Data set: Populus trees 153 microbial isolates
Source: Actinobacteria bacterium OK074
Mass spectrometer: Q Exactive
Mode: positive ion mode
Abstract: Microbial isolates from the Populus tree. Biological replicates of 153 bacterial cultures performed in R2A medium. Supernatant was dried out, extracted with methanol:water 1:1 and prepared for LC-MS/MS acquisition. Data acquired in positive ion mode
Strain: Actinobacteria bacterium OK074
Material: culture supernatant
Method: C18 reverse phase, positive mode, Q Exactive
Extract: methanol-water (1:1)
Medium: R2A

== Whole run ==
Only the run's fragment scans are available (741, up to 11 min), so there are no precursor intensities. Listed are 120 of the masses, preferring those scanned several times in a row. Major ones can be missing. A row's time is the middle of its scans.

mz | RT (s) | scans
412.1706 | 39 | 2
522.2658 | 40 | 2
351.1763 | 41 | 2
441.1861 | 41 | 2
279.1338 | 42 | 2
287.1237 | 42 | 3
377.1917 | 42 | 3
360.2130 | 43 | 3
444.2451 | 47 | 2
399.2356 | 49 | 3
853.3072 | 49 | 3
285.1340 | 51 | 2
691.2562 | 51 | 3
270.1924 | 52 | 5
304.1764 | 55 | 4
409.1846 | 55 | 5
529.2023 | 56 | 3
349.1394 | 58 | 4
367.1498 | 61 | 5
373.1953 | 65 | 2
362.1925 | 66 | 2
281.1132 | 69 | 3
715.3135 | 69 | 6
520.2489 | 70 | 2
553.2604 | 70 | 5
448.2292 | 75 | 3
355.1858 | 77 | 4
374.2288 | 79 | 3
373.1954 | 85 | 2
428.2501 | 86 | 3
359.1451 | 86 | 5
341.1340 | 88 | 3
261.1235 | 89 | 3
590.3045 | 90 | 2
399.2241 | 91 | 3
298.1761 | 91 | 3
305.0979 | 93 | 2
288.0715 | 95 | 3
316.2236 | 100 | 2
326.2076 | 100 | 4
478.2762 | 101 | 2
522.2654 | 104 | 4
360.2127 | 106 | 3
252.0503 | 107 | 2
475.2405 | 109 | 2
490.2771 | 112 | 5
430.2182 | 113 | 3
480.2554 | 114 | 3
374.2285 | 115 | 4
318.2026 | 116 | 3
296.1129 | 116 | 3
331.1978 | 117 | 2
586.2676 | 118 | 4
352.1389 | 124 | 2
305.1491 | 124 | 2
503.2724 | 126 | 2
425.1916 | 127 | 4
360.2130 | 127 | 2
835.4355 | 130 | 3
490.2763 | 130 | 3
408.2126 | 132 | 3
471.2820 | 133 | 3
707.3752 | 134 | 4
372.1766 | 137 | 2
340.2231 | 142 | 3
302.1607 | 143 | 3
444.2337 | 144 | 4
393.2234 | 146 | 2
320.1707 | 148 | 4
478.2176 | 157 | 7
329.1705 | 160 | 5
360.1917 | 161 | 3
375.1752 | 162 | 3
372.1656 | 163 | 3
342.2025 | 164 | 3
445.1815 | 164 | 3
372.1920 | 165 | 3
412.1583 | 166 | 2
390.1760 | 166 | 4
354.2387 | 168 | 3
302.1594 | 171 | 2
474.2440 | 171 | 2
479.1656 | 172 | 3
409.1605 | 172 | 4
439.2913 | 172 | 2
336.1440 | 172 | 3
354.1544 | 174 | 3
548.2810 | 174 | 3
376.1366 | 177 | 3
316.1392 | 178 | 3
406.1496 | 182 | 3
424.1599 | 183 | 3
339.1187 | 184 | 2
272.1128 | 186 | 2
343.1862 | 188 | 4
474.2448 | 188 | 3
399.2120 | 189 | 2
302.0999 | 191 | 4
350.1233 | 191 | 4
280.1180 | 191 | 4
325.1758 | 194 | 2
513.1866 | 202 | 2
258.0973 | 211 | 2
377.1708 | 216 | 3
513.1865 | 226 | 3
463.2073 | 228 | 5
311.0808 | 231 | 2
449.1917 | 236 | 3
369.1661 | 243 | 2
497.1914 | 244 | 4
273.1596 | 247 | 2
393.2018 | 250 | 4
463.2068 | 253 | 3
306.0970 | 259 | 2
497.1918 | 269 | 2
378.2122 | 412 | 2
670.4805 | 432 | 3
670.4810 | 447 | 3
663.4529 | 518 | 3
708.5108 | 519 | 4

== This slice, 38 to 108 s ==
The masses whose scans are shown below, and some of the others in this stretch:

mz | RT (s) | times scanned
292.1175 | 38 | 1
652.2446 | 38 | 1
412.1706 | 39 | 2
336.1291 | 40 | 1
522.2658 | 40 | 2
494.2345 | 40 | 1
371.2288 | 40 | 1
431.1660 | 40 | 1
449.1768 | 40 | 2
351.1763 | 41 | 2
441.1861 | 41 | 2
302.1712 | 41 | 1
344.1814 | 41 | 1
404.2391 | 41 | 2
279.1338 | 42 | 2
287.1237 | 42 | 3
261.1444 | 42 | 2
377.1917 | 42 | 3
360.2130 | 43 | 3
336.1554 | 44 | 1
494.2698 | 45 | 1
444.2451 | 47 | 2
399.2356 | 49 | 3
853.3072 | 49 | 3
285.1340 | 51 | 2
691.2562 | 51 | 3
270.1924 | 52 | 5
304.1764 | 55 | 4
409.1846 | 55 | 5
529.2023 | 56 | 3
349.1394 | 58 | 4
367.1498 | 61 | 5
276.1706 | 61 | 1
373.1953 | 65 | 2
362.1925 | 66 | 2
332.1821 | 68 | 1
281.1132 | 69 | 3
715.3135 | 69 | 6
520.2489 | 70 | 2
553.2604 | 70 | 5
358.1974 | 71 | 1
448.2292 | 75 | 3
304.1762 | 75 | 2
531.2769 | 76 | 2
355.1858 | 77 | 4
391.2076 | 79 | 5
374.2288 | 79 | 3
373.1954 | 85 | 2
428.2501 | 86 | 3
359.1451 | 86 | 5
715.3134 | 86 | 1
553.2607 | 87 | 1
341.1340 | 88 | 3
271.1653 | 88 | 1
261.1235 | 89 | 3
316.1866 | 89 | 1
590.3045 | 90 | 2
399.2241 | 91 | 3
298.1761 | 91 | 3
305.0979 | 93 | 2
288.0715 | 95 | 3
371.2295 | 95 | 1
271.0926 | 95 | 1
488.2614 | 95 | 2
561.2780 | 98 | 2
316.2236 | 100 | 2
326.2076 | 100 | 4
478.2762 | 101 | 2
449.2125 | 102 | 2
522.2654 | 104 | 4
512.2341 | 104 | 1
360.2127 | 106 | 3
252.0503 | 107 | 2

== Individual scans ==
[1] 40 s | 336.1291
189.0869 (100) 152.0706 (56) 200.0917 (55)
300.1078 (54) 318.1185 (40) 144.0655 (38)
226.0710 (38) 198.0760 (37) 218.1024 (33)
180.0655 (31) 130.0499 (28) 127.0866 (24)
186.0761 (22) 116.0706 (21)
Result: C13H22NO9+; most likely C13H21NO9 as [M+H]+. No structure assigned.
Annotated peaks: 116.0706 = C5H10NO2+; 130.0499 = C5H8NO3+; 144.0655 = C6H10NO3+ loss of C7H12O6; 152.0706 = C8H10NO2+ loss of C5H12O7; 180.0655 = C9H10NO3+; 186.0761 = C8H12NO4+ loss of C5H10O5; 198.0760 = C9H12NO4+ loss of C4H10O5; 200.0917 = C9H14NO4+ loss of C4H8O5; 218.1024 = C9H16NO5+ loss of C4H6O4; 226.0710 = C10H12NO5+; 300.1078 = C13H18NO7+ loss of 2 H2O; 318.1185 = C13H20NO8+ loss of H2O

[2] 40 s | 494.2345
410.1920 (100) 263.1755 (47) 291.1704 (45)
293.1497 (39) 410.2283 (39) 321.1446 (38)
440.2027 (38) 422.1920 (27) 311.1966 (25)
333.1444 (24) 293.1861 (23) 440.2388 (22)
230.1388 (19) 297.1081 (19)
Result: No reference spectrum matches. No formula scored well. Precursor loses 3 H2O to 440.2027.

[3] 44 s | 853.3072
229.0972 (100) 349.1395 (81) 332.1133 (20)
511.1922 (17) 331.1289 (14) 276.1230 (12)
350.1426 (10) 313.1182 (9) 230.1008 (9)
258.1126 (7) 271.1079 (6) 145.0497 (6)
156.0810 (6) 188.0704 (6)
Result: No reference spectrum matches. No formula scored well. By mass alone: 156.0810 C11H10N+, 145.0497 C6H9O4+.

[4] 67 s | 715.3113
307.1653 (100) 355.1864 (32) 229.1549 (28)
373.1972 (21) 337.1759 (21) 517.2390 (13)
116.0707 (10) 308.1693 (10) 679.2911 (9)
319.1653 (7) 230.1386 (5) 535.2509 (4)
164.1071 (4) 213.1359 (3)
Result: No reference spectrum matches. Ranked ion formulas (unconfirmed): C29H51N2O18+, score 0.16. By mass alone: 116.0707 C5H10NO2+.

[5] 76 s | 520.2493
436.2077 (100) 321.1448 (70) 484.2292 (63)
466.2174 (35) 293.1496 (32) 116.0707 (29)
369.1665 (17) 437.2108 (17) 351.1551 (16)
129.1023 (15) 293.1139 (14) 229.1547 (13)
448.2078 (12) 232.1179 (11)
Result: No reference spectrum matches. No formula scored well. Precursor loses 2 H2O to 484.2292, 3 H2O to 466.2174. By mass alone: 129.1023 C6H13N2O+, 116.0707 C5H10NO2+.

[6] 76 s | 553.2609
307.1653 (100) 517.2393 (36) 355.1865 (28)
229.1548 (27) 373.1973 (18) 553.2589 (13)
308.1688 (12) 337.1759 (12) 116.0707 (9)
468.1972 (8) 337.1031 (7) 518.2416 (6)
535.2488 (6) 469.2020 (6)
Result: Tentative composition C22H38N6NaO9+. This ion alone may not settle the call.
Annotated peaks: 116.0707 = C5H10NO2+; 229.1548 = C11H21N2O3+; 307.1653 = C16H23N2O4+; 337.1031 = C15H17N2O7+; 337.1759 = C17H25N2O5+; 469.2020 = C17H30N6NaO8+ loss of C5H8O; 535.2488 = C22H36N6NaO8+ loss of H2O; 553.2589 = C22H38N6NaO9+ precursor

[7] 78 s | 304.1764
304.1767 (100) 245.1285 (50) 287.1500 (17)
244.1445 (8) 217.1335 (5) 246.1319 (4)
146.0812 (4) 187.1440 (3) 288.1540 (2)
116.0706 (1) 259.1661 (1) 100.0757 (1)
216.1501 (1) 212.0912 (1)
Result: Tentatively N=C(N)NCCCC1NC(=O)C(Cc2ccccc2)NC1=O or a related isomer (C15H21N5O2, [M+H]+). Likely class: Carboxylic acids and derivatives.
Annotated peaks: 187.1440 = C9H19N2O2+ loss of C6H3N3; 217.1335 = C13H17N2O+ loss of C2H5N3O; 244.1445 = C14H18N3O+ loss of CH4N2O; 245.1285 = C14H17N2O2+ loss of CH5N3; 287.1500 = C15H19N4O2+ loss of NH3; 304.1767 = C15H22N5O2+ precursor

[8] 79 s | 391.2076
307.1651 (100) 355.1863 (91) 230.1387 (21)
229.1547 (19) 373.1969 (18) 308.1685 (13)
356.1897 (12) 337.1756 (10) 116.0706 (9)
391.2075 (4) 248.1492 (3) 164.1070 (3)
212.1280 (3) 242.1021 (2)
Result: Tentative composition C17H31N2O8+.
Annotated peaks: 116.0706 = C5H10NO2+; 229.1547 = C11H21N2O3+ loss of C6H10O5; 230.1387 = C11H20NO4+ loss of C6H11NO4; 307.1651 = C16H23N2O4+; 337.1756 = C17H25N2O5+ loss of 3 H2O; 355.1863 = C17H27N2O6+ loss of 2 H2O; 373.1969 = C17H29N2O7+ loss of H2O; 391.2075 = C17H31N2O8+ precursor

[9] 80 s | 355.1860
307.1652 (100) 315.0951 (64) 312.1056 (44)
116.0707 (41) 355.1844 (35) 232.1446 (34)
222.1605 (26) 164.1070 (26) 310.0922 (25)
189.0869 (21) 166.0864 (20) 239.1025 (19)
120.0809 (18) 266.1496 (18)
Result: C17H27N2O6+; most likely C17H26N2O6 as [M+H]+. No structure assigned. A better scan would help confirm this.
Annotated peaks: 116.0707 = C5H10NO2+; 164.1070 = C10H14NO+ loss of C7H13NO5; 166.0864 = C9H12NO2+ loss of C8H15NO4; 189.0869 = C7H13N2O4+ loss of C10H14O2; 222.1605 = C14H22O2+•; 239.1025 = C11H15N2O4+ loss of C6H12O2; 307.1652 = C16H23N2O4+ loss of CH4O2; 355.1844 = C17H27N2O6+ precursor

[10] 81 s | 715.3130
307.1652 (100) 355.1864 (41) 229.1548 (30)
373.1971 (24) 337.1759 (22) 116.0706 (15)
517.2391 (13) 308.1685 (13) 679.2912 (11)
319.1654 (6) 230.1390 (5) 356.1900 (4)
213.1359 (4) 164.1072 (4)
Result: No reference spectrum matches. No formula scored well. Precursor loses 2 H2O to 679.2912. By mass alone: 116.0706 C5H10NO2+.

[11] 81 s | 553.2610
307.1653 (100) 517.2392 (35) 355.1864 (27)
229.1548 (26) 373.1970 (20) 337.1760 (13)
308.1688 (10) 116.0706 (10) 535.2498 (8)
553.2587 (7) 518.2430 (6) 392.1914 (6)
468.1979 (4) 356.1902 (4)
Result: Tentative composition C22H38N6NaO9+. This ion alone may not settle the call.
Annotated peaks: 116.0706 = C5H10NO2+; 229.1548 = C11H21N2O3+; 307.1653 = C16H23N2O4+; 337.1760 = C17H25N2O5+; 468.1979 = C21H30N3O9+; 535.2498 = C22H36N6NaO8+ loss of H2O; 553.2587 = C22H38N6NaO9+ precursor

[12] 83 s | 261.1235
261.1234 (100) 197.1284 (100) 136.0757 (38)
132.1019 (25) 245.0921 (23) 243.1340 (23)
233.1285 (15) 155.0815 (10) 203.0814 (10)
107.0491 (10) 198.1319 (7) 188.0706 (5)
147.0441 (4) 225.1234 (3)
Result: Composition C14H17N2O3+; not identified further.

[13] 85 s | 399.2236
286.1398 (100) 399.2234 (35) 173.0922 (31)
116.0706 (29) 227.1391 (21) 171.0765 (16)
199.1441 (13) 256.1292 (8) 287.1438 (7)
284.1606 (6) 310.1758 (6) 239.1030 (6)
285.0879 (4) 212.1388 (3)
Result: C18H31N4O6+; most likely C18H30N4O6 as [M+H]+. No structure assigned. Likely class: Carboxylic acids and derivatives.
Annotated peaks: 116.0706 = C5H10NO2+; 171.0765 = C7H11N2O3+; 173.0922 = C7H13N2O3+; 199.1441 = C10H19N2O2+; 227.1391 = C11H19N2O3+ loss of C7H12N2O3; 239.1030 = C11H15N2O4+ loss of C7H16N2O2; 256.1292 = C11H18N3O4+ loss of C7H13NO2; 284.1606 = C13H22N3O4+ loss of C5H9NO2; 286.1398 = C12H20N3O5+ loss of C6H11NO; 310.1758 = C15H24N3O4+ loss of C3H7NO2; 399.2234 = C18H31N4O6+ precursor

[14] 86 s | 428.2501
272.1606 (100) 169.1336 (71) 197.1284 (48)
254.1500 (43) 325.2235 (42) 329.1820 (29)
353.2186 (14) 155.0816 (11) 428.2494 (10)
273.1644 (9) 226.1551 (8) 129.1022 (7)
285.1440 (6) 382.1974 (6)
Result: C19H34N5O6+; most likely C19H33N5O6 as [M+H]+. No structure assigned.
Annotated peaks: 129.1022 = C6H13N2O+; 155.0816 = C7H11N2O2+; 169.1336 = C9H17N2O+; 197.1284 = C10H17N2O2+; 226.1551 = C11H20N3O2+; 254.1500 = C12H20N3O3+ loss of C7H14N2O3; 272.1606 = C12H22N3O4+ loss of C7H12N2O2; 285.1440 = C13H21N2O5+ loss of C6H13N3O; 325.2235 = C16H29N4O3+ loss of C3H5NO3; 329.1820 = C14H25N4O5+ loss of C5H9NO; 353.2186 = C17H29N4O4+ loss of C2H5NO2; 382.1974 = C18H28N3O6+ loss of CH6N2; 428.2494 = C19H34N5O6+ precursor
Candidates for C19H33N5O6 [M+H]+, with the chance of each: CC(C)C(N)C(=O)NCC(=O)N1CCCC1C(=O)NC(C(=O)NCC(=O)O)C(C)C (in silico): 0.16; CC(C)C(N)C(=O)N1CCCC1C(=O)NCC(=O)NC(C(=O)NCC(=O)O)C(C)C: 0.05; none of these: 0.79

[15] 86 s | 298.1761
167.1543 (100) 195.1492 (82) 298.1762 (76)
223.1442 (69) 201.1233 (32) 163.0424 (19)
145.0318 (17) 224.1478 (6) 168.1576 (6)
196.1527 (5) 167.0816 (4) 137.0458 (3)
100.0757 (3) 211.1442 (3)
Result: Tentative composition C14H24N3O4+.
Annotated peaks: 167.0816 = C8H11N2O2+ loss of C6H13NO2; 167.1543 = C10H19N2+ loss of C4H5NO4; 195.1492 = C11H19N2O+ loss of C3H5NO3; 201.1233 = C9H17N2O3+ loss of C5H7NO; 223.1442 = C12H19N2O2+ loss of C2H5NO2; 298.1762 = C14H24N3O4+ precursor

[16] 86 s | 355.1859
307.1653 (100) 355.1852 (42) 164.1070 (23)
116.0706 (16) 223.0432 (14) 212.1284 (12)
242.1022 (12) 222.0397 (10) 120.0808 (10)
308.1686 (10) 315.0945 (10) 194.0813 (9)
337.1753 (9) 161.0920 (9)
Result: Tentative composition C17H27N2O6+. A better scan would help confirm this.
Annotated peaks: 116.0706 = C5H10NO2+; 161.0920 = C6H13N2O3+ loss of C11H14O3; 164.1070 = C10H14NO+ loss of C7H13NO5; 194.0813 = C10H12NO3+ loss of C7H15NO3; 212.1284 = C11H18NO3+ loss of C6H9NO3; 242.1022 = C11H16NO5+ loss of C6H11NO; 307.1653 = C16H23N2O4+ loss of CH4O2; 337.1753 = C17H25N2O5+ loss of H2O; 355.1852 = C17H27N2O6+ precursor

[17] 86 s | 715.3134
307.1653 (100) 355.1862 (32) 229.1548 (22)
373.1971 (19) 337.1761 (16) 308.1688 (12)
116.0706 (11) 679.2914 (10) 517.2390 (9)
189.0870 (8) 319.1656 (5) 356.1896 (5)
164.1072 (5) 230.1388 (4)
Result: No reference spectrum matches. Ranked ion formulas (unconfirmed): C42H43N4O7+, score 0.09. By mass alone: 116.0706 C5H10NO2+.

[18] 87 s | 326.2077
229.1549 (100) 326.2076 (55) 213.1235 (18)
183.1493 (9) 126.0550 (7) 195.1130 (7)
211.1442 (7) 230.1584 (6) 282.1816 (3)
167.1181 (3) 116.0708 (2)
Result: C16H28N3O4+; most likely C16H27N3O4 as [M+H]+. No structure assigned. Likely class: Polypeptides.
Annotated peaks: 126.0550 = C6H8NO2+; 183.1493 = C10H19N2O+ loss of C6H9NO3; 195.1130 = C10H15N2O2+ loss of C6H13NO2; 211.1442 = C11H19N2O2+ loss of C5H9NO2; 213.1235 = C10H17N2O3+ loss of C6H11NO; 229.1549 = C11H21N2O3+ loss of C5H7NO; 326.2076 = C16H28N3O4+ precursor
Candidates for C16H27N3O4 [M+H]+, with the chance of each: Pro-Ile-Pro, CCC(C)C(NC(=O)C1CCCN1)C(=O)N1CCCC1C(=O)O: 0.20; Pro-Pro-Ile, CCC(C)C(NC(=O)C1CCCN1C(=O)C1CCCN1)C(=O)O: 0.11; Pro-Leu-Pro, CC(C)CC(NC(=O)C1CCCN1)C(=O)N1CCCC1C(=O)O: 0.08; Pro-Pro-Leu, CC(C)CC(NC(=O)C1CCCN1C(=O)C1CCCN1)C(=O)O: 0.05; none of these: 0.56

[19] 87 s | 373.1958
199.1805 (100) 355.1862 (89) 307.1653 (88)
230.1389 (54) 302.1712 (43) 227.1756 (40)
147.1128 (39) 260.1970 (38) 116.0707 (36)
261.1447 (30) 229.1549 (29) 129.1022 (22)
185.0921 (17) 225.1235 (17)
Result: C17H29N2O7+; most likely C17H28N2O7 as [M+H]+. No structure assigned. Likely class: Carboxylic acids and derivatives.
Annotated peaks: 116.0707 = C5H10NO2+; 129.1022 = C6H13N2O+; 147.1128 = C6H15N2O2+; 185.0921 = C8H13N2O3+ loss of C9H16O4; 199.1805 = C11H23N2O+ loss of C6H6O6; 225.1235 = C11H17N2O3+ loss of C6H12O4; 227.1756 = C12H23N2O2+ loss of C5H6O5; 229.1549 = C11H21N2O3+ loss of C6H8O4; 230.1389 = C11H20NO4+ loss of C6H9NO3; 261.1447 = C11H21N2O5+ loss of C6H8O2; 307.1653 = C16H23N2O4+; 355.1862 = C17H27N2O6+ loss of H2O

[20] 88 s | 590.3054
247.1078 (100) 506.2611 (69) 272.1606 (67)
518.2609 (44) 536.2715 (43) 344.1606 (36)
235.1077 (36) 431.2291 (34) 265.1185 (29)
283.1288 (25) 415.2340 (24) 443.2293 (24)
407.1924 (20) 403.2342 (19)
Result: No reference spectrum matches. No formula scored well.

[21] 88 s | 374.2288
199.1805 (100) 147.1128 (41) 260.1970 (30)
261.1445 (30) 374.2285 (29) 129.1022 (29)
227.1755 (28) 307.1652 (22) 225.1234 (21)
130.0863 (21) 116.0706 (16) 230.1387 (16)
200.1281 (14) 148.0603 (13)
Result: C17H32N3O6+; most likely C17H31N3O6 as [M+H]+. No structure assigned. A better scan would help confirm this.
Annotated peaks: 116.0706 = C5H10NO2+; 129.1022 = C6H13N2O+; 130.0863 = C6H12NO2+; 147.1128 = C6H15N2O2+; 148.0603 = C5H10NO4+; 199.1805 = C11H23N2O+ loss of C6H9NO5; 200.1281 = C10H18NO3+ loss of C7H14N2O3; 225.1234 = C11H17N2O3+ loss of C6H15NO3; 227.1755 = C12H23N2O2+ loss of C5H9NO4; 230.1387 = C11H20NO4+ loss of C6H12N2O2; 260.1970 = C12H26N3O3+ loss of C5H6O3; 261.1445 = C11H21N2O5+ loss of C6H11NO; 307.1652 = C16H23N2O4+; 374.2285 = C17H32N3O6+ precursor

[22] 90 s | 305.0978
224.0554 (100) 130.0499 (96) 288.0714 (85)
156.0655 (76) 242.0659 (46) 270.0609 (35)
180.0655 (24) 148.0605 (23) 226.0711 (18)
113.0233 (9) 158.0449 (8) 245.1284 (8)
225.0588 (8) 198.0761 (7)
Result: C11H17N2O8+; most likely C11H13NO8 as [M+NH4]+. No structure assigned. Likely class: Carboxylic acids and derivatives.
Annotated peaks: 113.0233 = C5H5O3+ loss of C6H12N2O5; 130.0499 = C5H8NO3+ loss of C6H9NO5; 148.0605 = C5H10NO4+ loss of C6H7NO4; 156.0655 = C7H10NO3+ loss of C4H7NO5; 158.0449 = C6H8NO4+ loss of C5H9NO4; 180.0655 = C9H10NO3+ loss of C2H7NO5; 198.0761 = C9H12NO4+ loss of C2H5NO4; 224.0554 = C10H10NO5+; 226.0711 = C10H12NO5+ loss of CH5NO3; 242.0659 = C10H12NO6+ loss of CH5NO2; 270.0609 = C11H12NO7+ loss of H2O + NH3; 288.0714 = C11H14NO8+ loss of NH3

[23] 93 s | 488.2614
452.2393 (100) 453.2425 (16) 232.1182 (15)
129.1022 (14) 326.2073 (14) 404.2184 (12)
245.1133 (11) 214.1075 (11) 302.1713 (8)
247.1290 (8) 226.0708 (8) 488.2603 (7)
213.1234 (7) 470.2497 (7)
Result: Tentative composition C22H38N3O9+.
Annotated peaks: 129.1022 = C6H13N2O+; 213.1234 = C10H17N2O3+; 214.1075 = C10H16NO4+; 226.0708 = C10H12NO5+; 232.1182 = C10H18NO5+; 245.1133 = C10H17N2O5+; 247.1290 = C10H19N2O5+; 302.1713 = C13H24N3O5+ loss of C9H14O4; 326.2073 = C16H28N3O4+ loss of C6H10O5; 404.2184 = C21H30N3O5+; 452.2393 = C22H34N3O7+ loss of 2 H2O; 470.2497 = C22H36N3O8+ loss of H2O; 488.2603 = C22H38N3O9+ precursor

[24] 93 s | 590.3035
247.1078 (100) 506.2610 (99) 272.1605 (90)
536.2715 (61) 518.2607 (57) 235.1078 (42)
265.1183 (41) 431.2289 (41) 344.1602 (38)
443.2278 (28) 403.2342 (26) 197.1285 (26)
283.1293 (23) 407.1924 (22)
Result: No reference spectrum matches. No formula scored well. Precursor loses 3 H2O to 536.2715.

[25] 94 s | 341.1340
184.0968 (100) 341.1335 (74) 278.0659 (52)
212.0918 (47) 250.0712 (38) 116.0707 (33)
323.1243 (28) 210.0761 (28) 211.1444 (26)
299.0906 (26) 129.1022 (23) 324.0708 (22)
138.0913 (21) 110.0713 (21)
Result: Composition C15H21N2O7+; not identified further.
Annotated peaks: 116.0707 = C5H10NO2+; 129.1022 = C6H13N2O+; 138.0913 = C8H12NO+; 184.0968 = C9H14NO3+ loss of C6H7NO4; 210.0761 = C10H12NO4+ loss of C5H9NO3; 211.1444 = C11H19N2O2+ loss of C4H2O5; 212.0918 = C10H14NO4+ loss of C5H7NO3; 250.0712 = C12H12NO5+ loss of C3H9NO2; 278.0659 = C13H12NO6+; 323.1243 = C15H19N2O6+ loss of H2O; 341.1335 = C15H21N2O7+ precursor

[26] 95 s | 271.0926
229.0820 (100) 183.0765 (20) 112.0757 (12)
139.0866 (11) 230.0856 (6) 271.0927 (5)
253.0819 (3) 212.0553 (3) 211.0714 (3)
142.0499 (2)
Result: C11H15N2O6+; most likely C11H14N2O6 as [M+H]+. No structure assigned.
Annotated peaks: 112.0757 = C6H10NO+ loss of C5H5NO5; 139.0866 = C7H11N2O+ loss of C4H4O5; 183.0765 = C8H11N2O3+ loss of C3H4O3; 229.0820 = C9H13N2O5+ loss of C2H2O; 271.0927 = C11H15N2O6+ precursor

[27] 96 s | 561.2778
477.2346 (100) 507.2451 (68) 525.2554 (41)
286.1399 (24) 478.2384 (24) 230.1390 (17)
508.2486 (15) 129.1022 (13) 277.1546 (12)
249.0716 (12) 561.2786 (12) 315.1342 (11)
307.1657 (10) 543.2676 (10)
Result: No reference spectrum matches. Ranked ion formulas (unconfirmed): C24H41N4O11+, score 0.23. Precursor loses H2O to 543.2676, 2 H2O to 525.2554, 3 H2O to 507.2451. By mass alone: 129.1022 C6H13N2O+.

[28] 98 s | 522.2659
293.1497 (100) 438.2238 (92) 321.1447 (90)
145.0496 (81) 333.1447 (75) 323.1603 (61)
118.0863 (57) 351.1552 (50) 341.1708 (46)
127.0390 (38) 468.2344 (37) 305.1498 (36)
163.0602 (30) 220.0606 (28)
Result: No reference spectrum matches. No formula scored well. Precursor loses 3 H2O to 468.2344. By mass alone: 163.0602 C6H11O5+, 145.0496 C6H9O4+, 127.0390 C6H7O3+, 118.0863 C5H12NO2+. Commonly read as 163.0602 (hexose oxonium), though other structures fit.

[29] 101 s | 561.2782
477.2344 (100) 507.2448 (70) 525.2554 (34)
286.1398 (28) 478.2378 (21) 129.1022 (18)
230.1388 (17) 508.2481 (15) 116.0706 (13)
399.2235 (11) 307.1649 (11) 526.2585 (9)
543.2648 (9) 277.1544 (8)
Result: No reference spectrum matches. Ranked ion formulas (unconfirmed): C24H41N4O11+, score 0.25. Precursor loses 2 H2O to 525.2554, 3 H2O to 507.2448. By mass alone: 129.1022 C6H13N2O+, 116.0706 C5H10NO2+.

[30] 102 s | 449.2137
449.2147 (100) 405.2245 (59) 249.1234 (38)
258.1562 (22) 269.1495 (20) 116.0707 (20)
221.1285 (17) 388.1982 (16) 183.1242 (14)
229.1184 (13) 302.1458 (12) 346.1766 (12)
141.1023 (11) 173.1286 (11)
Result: C20H29N6O6+; most likely C20H28N6O6 as [M+H]+. No structure assigned. A better scan would help confirm this.
Annotated peaks: 116.0707 = C5H10NO2+; 141.1023 = C7H13N2O+; 173.1286 = C8H17N2O2+; 183.1242 = C8H15N4O+; 221.1285 = C12H17N2O2+; 229.1184 = C10H17N2O4+; 249.1234 = C13H17N2O3+; 258.1562 = C10H20N5O3+ loss of C10H9NO3; 269.1495 = C13H21N2O4+ loss of C7H8N4O2; 302.1458 = C11H20N5O5+ loss of C9H9NO; 346.1766 = C18H24N3O4+ loss of C2H5N3O2; 388.1982 = C19H26N5O4+ loss of CH3NO2; 405.2245 = C19H29N6O4+ loss of CO2; 449.2147 = C20H29N6O6+ precursor

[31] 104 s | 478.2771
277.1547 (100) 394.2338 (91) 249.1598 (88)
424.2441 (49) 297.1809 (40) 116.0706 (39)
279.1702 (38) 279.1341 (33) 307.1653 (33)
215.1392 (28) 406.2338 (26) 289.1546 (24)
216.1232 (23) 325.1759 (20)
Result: C21H40N3O9+; most likely C21H39N3O9 as [M+H]+. No structure assigned.
Annotated peaks: 116.0706 = C5H10NO2+; 215.1392 = C10H19N2O3+; 216.1232 = C10H18NO4+; 249.1598 = C14H21N2O2+; 297.1809 = C15H25N2O4+ loss of C6H15NO5; 394.2338 = C20H32N3O5+; 406.2338 = C21H32N3O5+; 424.2441 = C21H34N3O6+ loss of 3 H2O
Candidates for C21H39N3O9 [M+H]+, with the chance of each: CC(C)C(NC(=O)C(NC(=O)C(NCC(=O)C(O)C(O)C(O)CO)C(C)C)C(C)C)C(=O)O (in silico): 0.12; none of these: 0.88

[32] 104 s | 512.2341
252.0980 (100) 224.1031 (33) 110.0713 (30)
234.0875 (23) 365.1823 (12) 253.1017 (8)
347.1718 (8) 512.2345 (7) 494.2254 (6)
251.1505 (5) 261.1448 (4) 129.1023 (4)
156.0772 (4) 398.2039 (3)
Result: C22H34N5O9+; most likely C22H33N5O9 as [M+H]+. No structure assigned. Likely class: Polypeptides.
Annotated peaks: 110.0713 = C5H8N3+; 129.1023 = C6H13N2O+; 156.0772 = C6H10N3O2+; 224.1031 = C10H14N3O3+; 234.0875 = C11H12N3O3+; 251.1505 = C12H19N4O2+; 252.0980 = C11H14N3O4+; 261.1448 = C11H21N2O5+; 347.1718 = C17H23N4O4+ loss of C5H11NO5; 365.1823 = C17H25N4O5+ loss of C5H9NO4; 494.2254 = C22H32N5O8+ loss of H2O; 512.2345 = C22H34N5O9+ precursor

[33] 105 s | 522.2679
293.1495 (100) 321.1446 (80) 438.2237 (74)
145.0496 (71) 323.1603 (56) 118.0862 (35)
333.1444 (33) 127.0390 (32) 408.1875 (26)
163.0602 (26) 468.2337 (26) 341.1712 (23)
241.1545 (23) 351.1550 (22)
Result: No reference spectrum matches. No formula scored well. By mass alone: 163.0602 C6H11O5+, 145.0496 C6H9O4+, 127.0390 C6H7O3+, 118.0862 C5H12NO2+. Commonly read as 163.0602 (hexose oxonium), though other structures fit.

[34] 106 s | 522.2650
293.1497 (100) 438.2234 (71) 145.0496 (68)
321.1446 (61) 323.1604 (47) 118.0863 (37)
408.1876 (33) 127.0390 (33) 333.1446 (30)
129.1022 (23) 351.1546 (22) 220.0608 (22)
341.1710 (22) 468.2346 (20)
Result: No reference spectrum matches. No formula scored well. Precursor loses 3 H2O to 468.2346. By mass alone: 145.0496 C6H9O4+, 129.1022 C6H13N2O+, 127.0390 C6H7O3+, 118.0863 C5H12NO2+.

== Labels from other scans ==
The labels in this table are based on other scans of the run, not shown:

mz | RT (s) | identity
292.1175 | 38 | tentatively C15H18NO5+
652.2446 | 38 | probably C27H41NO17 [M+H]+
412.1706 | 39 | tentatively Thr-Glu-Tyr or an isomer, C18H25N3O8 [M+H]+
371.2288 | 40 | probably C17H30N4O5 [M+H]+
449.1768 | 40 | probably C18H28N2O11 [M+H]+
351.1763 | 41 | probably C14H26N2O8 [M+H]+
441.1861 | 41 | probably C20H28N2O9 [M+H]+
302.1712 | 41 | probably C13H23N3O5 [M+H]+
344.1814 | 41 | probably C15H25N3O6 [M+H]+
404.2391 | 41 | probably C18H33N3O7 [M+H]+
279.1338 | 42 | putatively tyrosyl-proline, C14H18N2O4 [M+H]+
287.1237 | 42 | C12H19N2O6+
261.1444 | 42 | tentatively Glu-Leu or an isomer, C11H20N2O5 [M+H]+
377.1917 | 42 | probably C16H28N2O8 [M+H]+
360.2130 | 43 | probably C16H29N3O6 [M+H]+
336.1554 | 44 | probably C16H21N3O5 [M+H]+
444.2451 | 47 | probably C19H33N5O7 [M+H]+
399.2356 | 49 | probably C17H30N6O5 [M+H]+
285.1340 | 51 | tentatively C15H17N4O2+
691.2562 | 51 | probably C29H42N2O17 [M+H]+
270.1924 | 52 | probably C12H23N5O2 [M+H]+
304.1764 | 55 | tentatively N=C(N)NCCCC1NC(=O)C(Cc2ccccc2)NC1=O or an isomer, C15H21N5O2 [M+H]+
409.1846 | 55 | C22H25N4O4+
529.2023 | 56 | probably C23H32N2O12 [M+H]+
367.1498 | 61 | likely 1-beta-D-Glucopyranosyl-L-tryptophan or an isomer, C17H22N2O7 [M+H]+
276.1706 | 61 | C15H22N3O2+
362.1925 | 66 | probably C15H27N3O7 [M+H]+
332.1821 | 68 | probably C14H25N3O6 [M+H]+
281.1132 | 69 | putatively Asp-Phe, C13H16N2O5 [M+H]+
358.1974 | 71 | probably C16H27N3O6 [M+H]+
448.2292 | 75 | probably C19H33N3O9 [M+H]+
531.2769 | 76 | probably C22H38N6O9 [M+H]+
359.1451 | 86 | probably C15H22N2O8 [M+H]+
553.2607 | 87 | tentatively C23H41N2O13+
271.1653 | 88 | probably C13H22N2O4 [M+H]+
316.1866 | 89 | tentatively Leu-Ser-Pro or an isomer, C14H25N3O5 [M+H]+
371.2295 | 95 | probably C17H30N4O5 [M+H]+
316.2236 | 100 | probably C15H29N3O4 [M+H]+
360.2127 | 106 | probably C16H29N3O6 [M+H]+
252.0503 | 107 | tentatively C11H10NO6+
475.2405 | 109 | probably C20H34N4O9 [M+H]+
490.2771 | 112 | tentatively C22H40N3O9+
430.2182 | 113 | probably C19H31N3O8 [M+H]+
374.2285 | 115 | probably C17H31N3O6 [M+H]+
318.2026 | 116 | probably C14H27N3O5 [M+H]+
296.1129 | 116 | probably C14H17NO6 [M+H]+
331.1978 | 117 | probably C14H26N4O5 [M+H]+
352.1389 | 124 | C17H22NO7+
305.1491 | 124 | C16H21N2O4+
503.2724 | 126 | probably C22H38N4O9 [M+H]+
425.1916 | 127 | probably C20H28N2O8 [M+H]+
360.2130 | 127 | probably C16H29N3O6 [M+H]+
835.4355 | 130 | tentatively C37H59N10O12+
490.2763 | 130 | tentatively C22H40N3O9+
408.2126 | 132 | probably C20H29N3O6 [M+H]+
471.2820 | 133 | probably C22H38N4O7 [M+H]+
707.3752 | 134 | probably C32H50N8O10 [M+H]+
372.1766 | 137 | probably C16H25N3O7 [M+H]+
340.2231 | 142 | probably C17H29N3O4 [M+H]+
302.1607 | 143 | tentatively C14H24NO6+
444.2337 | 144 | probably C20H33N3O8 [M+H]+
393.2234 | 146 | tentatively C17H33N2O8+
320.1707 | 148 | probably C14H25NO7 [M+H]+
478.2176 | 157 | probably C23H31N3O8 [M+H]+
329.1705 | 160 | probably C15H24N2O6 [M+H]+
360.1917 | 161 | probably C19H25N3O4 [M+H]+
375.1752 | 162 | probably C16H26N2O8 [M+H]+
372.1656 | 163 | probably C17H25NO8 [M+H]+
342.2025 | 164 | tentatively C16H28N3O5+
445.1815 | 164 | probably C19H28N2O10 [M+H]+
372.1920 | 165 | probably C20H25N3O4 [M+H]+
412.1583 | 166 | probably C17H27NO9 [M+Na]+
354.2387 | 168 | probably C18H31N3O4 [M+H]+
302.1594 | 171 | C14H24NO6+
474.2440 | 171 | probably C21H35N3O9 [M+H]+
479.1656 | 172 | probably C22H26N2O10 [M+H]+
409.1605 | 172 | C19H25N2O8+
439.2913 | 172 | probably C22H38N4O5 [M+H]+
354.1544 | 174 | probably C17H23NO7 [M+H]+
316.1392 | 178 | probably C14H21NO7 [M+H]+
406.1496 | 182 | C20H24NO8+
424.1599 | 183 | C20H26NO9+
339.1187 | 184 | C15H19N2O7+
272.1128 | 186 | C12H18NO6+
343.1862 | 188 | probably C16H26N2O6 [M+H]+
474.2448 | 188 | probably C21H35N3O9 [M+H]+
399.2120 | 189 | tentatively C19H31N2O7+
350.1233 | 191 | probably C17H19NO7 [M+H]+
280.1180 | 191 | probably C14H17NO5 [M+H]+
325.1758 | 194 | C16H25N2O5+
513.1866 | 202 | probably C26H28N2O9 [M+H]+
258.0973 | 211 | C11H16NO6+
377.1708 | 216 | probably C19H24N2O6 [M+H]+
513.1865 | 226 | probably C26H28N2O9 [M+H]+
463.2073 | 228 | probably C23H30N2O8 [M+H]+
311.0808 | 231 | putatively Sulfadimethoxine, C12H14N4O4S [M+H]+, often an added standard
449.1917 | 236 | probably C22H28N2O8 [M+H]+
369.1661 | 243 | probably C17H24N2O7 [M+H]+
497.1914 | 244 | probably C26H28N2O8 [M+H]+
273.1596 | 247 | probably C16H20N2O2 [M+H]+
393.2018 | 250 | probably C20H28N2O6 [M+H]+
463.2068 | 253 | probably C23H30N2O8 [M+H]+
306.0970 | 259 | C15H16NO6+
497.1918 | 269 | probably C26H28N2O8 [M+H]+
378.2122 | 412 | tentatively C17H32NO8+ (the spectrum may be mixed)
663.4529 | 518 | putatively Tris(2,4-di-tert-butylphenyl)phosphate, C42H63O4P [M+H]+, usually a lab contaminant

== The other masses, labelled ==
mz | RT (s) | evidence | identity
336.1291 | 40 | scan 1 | probably C13H21NO9 [M+H]+
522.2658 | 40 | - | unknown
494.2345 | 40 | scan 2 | unknown
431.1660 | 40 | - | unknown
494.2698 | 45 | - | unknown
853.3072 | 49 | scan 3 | unknown
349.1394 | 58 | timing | probably [M+H-H2O]+ of the molecule that gives 367.1498 (likely 1-beta-D-Glucopyranosyl-L-tryptophan or an isomer)
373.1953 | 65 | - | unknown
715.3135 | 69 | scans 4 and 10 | unknown
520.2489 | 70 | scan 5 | unknown
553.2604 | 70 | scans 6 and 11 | tentatively C22H38N6NaO9+
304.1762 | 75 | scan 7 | tentatively N=C(N)NCCCC1NC(=O)C(Cc2ccccc2)NC1=O or an isomer, C15H21N5O2 [M+H]+
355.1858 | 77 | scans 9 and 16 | probably C17H26N2O6 [M+H]+
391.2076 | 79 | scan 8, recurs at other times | tentatively C17H31N2O8+ (perhaps background, or a peak's tail)
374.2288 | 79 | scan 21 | probably C17H31N3O6 [M+H]+
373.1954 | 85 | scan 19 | probably C17H28N2O7 [M+H]+
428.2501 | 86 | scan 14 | probably C19H33N5O6 [M+H]+
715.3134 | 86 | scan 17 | unknown
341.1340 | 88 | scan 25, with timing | probably [M+H-H2O]+ of the molecule that gives 359.1451 (C15H22N2O8)
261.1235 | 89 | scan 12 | probably C14H17N2O3+
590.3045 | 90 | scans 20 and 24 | unknown
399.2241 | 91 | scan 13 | probably C18H30N4O6 [M+H]+
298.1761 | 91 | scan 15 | tentatively C14H24N3O4+
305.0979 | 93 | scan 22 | probably C11H13NO8 [M+NH4]+
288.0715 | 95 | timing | probably [M+H]+ of the molecule that gives 305.0979 (C11H13NO8)
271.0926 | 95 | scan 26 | probably C11H14N2O6 [M+H]+
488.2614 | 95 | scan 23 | tentatively C22H38N3O9+
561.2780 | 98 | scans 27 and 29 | unknown
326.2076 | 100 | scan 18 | probably C16H27N3O4 [M+H]+
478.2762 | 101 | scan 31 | probably C21H39N3O9 [M+H]+
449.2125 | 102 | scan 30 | probably C20H28N6O6 [M+H]+
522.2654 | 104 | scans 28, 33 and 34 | unknown
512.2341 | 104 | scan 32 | probably C22H33N5O9 [M+H]+
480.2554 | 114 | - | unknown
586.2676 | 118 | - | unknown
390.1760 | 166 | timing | probably [M+H]+ of the molecule that gives 412.1583 (C17H27NO9)
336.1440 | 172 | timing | probably [M+H-H2O]+ of the molecule that gives 354.1544 (C17H23NO7)
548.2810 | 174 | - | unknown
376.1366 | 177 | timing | probably [M+Na]+ of the molecule that gives 354.1544 (C17H23NO7)
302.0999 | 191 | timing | probably [M+Na]+ of the molecule that gives 280.1180 (C14H17NO5)
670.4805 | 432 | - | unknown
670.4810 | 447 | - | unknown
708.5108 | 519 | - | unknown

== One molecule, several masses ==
- At 61 s, 2 masses probably come from one molecule, likely 1-beta-D-Glucopyranosyl-L-tryptophan or an isomer (C17H22N2O7): 367.1498 [M+H]+ and 349.1394 [M+H-H2O]+.
- At 86 s, 2 masses probably come from one molecule, C15H22N2O8: 359.1451 [M+H]+ and 341.1340 [M+H-H2O]+.
- At 93 s, 2 masses probably come from one molecule, C11H13NO8: 305.0979 [M+NH4]+ and 288.0715 [M+H]+.
- At 166 s, 2 masses probably come from one molecule, C17H27NO9: 412.1583 [M+Na]+ and 390.1760 [M+H]+.
- At 174 s, 3 masses probably come from one molecule, C17H23NO7: 354.1544 [M+H]+, 376.1366 [M+Na]+ and 336.1440 [M+H-H2O]+.
- At 191 s, 2 masses probably come from one molecule, C14H17NO5: 280.1180 [M+H]+ and 302.0999 [M+Na]+.